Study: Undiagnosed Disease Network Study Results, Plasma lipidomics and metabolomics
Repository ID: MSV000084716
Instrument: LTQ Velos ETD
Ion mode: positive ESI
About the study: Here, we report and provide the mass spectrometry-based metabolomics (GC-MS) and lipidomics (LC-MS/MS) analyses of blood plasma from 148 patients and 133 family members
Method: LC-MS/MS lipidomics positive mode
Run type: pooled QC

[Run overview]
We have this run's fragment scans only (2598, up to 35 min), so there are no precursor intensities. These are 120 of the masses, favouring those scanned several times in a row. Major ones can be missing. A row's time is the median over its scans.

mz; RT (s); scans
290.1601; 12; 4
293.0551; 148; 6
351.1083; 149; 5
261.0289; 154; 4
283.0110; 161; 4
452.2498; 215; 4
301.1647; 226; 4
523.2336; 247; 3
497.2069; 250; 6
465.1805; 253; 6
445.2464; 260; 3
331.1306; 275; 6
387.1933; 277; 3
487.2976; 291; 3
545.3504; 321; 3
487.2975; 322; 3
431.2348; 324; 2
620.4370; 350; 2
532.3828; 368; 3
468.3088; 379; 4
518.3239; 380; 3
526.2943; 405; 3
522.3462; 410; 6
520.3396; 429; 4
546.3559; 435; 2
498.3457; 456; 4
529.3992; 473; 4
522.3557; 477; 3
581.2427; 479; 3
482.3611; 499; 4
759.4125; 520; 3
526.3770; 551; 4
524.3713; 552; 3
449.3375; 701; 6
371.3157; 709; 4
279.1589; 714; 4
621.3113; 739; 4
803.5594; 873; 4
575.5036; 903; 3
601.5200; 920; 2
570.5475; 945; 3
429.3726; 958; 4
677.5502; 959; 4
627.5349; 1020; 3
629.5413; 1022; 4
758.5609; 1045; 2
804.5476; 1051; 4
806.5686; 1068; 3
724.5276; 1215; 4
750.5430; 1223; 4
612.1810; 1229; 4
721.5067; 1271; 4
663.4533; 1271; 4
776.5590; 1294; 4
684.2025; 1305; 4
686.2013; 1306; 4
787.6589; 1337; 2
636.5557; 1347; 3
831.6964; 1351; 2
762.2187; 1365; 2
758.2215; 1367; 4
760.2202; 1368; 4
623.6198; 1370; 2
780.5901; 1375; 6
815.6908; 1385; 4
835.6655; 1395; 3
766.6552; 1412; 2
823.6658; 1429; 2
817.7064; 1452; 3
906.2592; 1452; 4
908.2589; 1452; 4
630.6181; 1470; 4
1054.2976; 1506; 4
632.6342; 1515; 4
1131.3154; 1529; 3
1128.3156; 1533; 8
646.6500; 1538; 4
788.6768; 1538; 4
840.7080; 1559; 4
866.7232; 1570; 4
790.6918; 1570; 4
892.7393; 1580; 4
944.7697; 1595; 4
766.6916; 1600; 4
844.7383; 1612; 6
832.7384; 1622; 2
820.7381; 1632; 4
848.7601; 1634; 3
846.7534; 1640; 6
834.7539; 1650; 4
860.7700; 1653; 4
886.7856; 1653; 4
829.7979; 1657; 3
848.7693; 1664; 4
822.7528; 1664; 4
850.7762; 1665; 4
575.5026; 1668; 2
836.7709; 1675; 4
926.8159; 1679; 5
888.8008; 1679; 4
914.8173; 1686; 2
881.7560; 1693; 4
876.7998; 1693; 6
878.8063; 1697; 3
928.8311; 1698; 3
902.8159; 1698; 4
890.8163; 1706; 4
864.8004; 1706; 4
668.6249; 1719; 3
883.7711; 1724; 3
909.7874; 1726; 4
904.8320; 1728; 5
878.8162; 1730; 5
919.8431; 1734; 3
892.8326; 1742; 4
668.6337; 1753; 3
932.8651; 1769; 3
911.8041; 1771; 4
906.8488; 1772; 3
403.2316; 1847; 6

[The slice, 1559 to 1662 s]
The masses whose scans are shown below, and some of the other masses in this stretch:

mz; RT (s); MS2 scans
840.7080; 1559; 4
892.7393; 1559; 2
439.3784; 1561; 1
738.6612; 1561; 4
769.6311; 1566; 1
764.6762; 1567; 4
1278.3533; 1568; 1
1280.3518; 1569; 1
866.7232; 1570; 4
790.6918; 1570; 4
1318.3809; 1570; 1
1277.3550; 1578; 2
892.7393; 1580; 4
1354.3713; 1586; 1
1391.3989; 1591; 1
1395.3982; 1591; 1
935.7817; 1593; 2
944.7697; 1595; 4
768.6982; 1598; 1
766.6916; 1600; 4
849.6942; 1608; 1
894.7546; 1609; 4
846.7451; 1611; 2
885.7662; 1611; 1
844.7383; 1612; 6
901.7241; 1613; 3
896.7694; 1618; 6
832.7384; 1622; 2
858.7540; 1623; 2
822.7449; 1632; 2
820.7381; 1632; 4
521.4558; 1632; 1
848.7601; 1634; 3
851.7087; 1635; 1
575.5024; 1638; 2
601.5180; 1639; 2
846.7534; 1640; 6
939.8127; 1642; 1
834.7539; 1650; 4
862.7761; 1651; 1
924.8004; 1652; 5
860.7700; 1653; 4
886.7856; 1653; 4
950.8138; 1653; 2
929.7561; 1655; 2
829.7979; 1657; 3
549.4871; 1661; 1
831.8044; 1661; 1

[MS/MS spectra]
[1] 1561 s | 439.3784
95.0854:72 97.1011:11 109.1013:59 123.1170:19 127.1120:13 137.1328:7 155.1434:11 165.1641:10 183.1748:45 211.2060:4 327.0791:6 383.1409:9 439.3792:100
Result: Best ion formula, uncertain: C27H51O4+.
Assigned peaks:
95.0854 = C7H11+
97.1011 = C7H13+
109.1013 = C8H13+
123.1170 = C9H15+
127.1120 = C8H15O+
137.1328 = C10H17+
155.1434 = C10H19O+
165.1641 = C12H21+
183.1748 = C12H23O+
211.2060 = C14H27O+
439.3792 = C27H51O4+ precursor

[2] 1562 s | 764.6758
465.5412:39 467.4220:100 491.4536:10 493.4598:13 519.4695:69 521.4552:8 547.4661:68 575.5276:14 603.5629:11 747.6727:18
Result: Composition C47H90NO6+; not identified further.

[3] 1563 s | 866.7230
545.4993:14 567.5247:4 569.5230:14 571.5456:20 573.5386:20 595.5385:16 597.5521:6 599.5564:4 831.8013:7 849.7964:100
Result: Best ion formula, uncertain: C55H96NO6+. A better scan would help confirm this. Much of the strong signal is not assigned to this ion.

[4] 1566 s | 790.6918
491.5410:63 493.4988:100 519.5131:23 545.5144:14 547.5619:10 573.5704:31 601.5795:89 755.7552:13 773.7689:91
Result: Best ion formula, uncertain: C49H92NO6+.
Assigned peaks:
493.4988 = C33H65O2+
519.5131 = C35H67O2+
545.5144 = C33H69O5+

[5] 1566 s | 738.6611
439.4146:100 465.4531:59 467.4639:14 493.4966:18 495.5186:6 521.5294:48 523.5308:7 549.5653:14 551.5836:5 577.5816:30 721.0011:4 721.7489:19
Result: Best ion formula, uncertain: C45H88NO6+. A better scan would help confirm this.
Assigned peaks:
439.4146 = C28H55O3+
493.4966 = C33H65O2+
521.5294 = C35H69O2+

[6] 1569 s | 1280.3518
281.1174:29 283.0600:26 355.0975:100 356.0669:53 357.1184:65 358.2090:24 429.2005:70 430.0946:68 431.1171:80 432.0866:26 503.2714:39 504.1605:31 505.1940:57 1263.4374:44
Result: Likely siloxane background ion. A better scan would help confirm this.

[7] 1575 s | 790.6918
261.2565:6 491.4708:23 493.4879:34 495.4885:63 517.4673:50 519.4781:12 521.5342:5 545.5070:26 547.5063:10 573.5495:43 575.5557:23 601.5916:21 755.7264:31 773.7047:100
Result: Composition C49H92NO6+; not identified further. A better scan would help confirm this.

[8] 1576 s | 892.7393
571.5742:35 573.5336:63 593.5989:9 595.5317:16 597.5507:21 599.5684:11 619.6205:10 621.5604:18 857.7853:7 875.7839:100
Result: Best ion formula, uncertain: C57H98NO6+.

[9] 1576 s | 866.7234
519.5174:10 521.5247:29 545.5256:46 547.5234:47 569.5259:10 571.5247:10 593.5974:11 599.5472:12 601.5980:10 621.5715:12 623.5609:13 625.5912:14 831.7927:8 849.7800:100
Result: Best ion formula, uncertain: C55H96NO6+.

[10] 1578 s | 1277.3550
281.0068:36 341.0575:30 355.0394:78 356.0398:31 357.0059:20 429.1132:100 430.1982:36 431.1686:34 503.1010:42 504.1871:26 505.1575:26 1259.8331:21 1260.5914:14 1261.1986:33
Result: Likely siloxane background ion. A better scan would help confirm this.

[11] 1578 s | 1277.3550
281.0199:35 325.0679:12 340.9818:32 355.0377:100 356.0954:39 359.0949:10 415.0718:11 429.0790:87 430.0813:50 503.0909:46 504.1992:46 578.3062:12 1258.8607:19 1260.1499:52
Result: Likely siloxane background ion. A better scan would help confirm this.

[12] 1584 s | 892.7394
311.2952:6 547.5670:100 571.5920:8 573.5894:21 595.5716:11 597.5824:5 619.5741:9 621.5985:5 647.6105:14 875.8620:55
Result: Best ion formula, uncertain: C57H98NO6+. A better scan would help confirm this.
Assigned peaks:
311.2952 = C20H39O2+
595.5716 = C41H73NO+•
597.5824 = C38H77O4+
621.5985 = C44H77O+
647.6105 = C46H79O+

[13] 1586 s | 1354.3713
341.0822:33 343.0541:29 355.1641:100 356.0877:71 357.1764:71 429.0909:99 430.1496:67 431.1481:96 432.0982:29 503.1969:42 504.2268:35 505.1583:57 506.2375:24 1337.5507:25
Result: Likely siloxane background ion. A better scan would help confirm this.

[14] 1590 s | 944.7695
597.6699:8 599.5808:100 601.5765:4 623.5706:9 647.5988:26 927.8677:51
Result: Best ion formula, uncertain: C61H102NO6+. A better scan would help confirm this.

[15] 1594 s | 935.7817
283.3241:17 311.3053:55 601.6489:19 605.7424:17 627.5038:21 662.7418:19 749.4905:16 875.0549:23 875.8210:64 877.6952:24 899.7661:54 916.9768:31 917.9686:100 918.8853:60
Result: Composition C59H103N2O6+; not identified further. Another ion of the same compound would help confirm this.

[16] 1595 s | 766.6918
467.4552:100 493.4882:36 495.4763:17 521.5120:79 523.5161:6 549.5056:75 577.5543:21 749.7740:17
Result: Composition C47H92NO6+; not identified further. A better scan would help confirm this.

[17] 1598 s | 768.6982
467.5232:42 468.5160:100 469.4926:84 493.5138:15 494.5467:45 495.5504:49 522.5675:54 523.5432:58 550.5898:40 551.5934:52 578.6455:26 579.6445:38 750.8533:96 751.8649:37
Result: Best ion formula, uncertain: C47H92NO6+. What was isolated is the M+2 isotope of that ion.

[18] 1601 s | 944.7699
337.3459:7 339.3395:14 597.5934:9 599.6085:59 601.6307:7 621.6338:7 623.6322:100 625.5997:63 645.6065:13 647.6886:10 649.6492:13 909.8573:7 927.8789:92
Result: Composition C61H102NO6+; not identified further. A better scan would help confirm this.
Assigned peaks:
337.3459 = C23H45O+
601.6307 = C42H81O+
621.6338 = C45H81+
623.6322 = C41H83O3+
645.6065 = C42H79NO3+•
649.6492 = C43H85O3+

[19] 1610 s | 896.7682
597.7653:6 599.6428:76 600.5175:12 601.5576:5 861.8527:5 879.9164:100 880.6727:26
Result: Best ion formula, uncertain: C57H102NO6+. Much of the strong signal is not assigned to this ion.

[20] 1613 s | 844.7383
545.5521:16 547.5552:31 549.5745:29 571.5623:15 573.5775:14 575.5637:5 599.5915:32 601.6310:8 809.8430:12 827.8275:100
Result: Best ion formula, uncertain: C53H98NO6+.

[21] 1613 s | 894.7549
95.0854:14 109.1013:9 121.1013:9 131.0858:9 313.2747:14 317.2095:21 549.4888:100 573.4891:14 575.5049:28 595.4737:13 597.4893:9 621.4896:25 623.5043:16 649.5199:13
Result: triacylglycerol; TG 54:7; C57H96O6; [M+NH4]+. Only the total of carbons and double bonds is known.
Assigned peaks:
95.0854 = C7H11+
109.1013 = C8H13+
121.1013 = C9H13+
131.0858 = C10H11+
313.2747 = C19H37O3+
549.4888 = C35H65O4+
573.4891 = C37H65O4+
575.5049 = C37H67O4+
595.4737 = C39H63O4+
597.4893 = C39H65O4+
621.4896 = C41H65O4+
623.5043 = C41H67O4+
649.5199 = C43H69O4+

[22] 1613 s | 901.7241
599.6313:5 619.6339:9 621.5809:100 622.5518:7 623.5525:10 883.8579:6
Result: Best ion formula, uncertain: C57H98NaO6+.

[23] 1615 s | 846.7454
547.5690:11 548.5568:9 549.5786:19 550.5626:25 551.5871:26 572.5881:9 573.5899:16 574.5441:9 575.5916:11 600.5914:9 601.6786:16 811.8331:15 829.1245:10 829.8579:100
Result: Best ion formula, uncertain: C53H98NO6+. What was isolated is the M+2 isotope of that ion.

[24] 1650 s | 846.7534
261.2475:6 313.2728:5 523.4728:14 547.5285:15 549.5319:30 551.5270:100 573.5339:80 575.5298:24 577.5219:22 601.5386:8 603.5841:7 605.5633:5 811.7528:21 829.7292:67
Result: Best ion formula, uncertain: C53H100NO6+. A better scan would help confirm this.
Assigned peaks:
313.2728 = C19H37O3+
523.4728 = C33H63O4+
575.5298 = C37H69NO3+•
577.5219 = C37H69O4+
601.5386 = C36H73O6+
829.7292 = C53H97O6+ (loss of NH3)

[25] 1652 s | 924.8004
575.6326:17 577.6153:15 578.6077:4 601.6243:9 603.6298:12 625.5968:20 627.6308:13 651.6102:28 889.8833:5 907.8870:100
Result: Best ion formula, uncertain: C59H106NO6+. A better scan would help confirm this.

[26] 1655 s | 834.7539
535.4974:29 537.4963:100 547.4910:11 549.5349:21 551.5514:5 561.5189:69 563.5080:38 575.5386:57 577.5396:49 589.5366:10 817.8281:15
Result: Best ion formula, uncertain: C52H100NO6+.

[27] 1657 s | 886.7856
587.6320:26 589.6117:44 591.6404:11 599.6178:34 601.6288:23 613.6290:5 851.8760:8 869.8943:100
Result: Best ion formula, uncertain: C56H104NO6+. A better scan would help confirm this.

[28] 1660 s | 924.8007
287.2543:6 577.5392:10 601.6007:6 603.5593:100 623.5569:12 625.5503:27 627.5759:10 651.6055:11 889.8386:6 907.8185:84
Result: Composition C59H106NO6+; not identified further. A better scan would help confirm this.

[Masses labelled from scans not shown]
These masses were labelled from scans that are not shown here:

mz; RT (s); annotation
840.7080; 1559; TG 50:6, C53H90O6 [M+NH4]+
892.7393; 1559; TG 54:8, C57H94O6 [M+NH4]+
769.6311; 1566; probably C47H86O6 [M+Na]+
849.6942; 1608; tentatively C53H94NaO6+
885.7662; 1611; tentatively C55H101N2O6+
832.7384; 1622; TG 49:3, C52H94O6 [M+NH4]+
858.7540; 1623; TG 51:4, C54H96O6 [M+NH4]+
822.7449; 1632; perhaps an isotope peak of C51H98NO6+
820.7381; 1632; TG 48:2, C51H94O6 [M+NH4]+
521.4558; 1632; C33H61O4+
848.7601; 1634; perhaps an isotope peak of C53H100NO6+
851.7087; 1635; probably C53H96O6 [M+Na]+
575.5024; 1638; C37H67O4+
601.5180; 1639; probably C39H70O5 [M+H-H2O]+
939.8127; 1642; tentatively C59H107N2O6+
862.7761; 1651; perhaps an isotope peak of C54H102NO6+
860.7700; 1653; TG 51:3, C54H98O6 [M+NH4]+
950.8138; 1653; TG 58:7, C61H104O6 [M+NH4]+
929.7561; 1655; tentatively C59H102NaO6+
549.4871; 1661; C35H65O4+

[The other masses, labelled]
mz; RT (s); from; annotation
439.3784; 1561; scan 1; tentatively C27H51O4+
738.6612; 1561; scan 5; tentatively C45H88NO6+
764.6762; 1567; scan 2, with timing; probably [M+NH4]+ of the molecule that gives 769.6311 (C47H86O6)
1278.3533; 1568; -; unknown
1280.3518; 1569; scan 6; probably a siloxane background ion
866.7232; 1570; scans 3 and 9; tentatively C55H96NO6+ (the spectrum may be mixed)
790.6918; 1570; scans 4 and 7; tentatively C49H92NO6+
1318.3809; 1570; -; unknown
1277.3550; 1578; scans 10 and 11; probably a siloxane background ion
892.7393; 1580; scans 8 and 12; tentatively C57H98NO6+
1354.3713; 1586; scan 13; probably a siloxane background ion
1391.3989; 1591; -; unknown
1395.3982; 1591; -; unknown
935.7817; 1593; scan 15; probably C59H103N2O6+
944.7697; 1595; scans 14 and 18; tentatively C61H102NO6+
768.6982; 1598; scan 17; perhaps an isotope peak of C47H92NO6+
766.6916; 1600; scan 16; probably C47H92NO6+
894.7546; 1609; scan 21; TG 54:7, C57H96O6 [M+NH4]+
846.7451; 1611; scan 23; perhaps an isotope peak of C53H98NO6+
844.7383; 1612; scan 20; tentatively C53H98NO6+
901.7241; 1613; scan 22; tentatively C57H98NaO6+
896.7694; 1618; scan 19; tentatively C57H102NO6+ (the spectrum may be mixed)
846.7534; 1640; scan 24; tentatively C53H100NO6+
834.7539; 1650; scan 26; tentatively C52H100NO6+
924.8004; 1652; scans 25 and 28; tentatively C59H106NO6+
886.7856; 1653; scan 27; tentatively C56H104NO6+
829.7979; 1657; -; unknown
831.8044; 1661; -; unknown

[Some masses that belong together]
- At 1566 s, 2 masses probably come from one molecule, C47H86O6: 769.6311 [M+Na]+ and 764.6762 [M+NH4]+.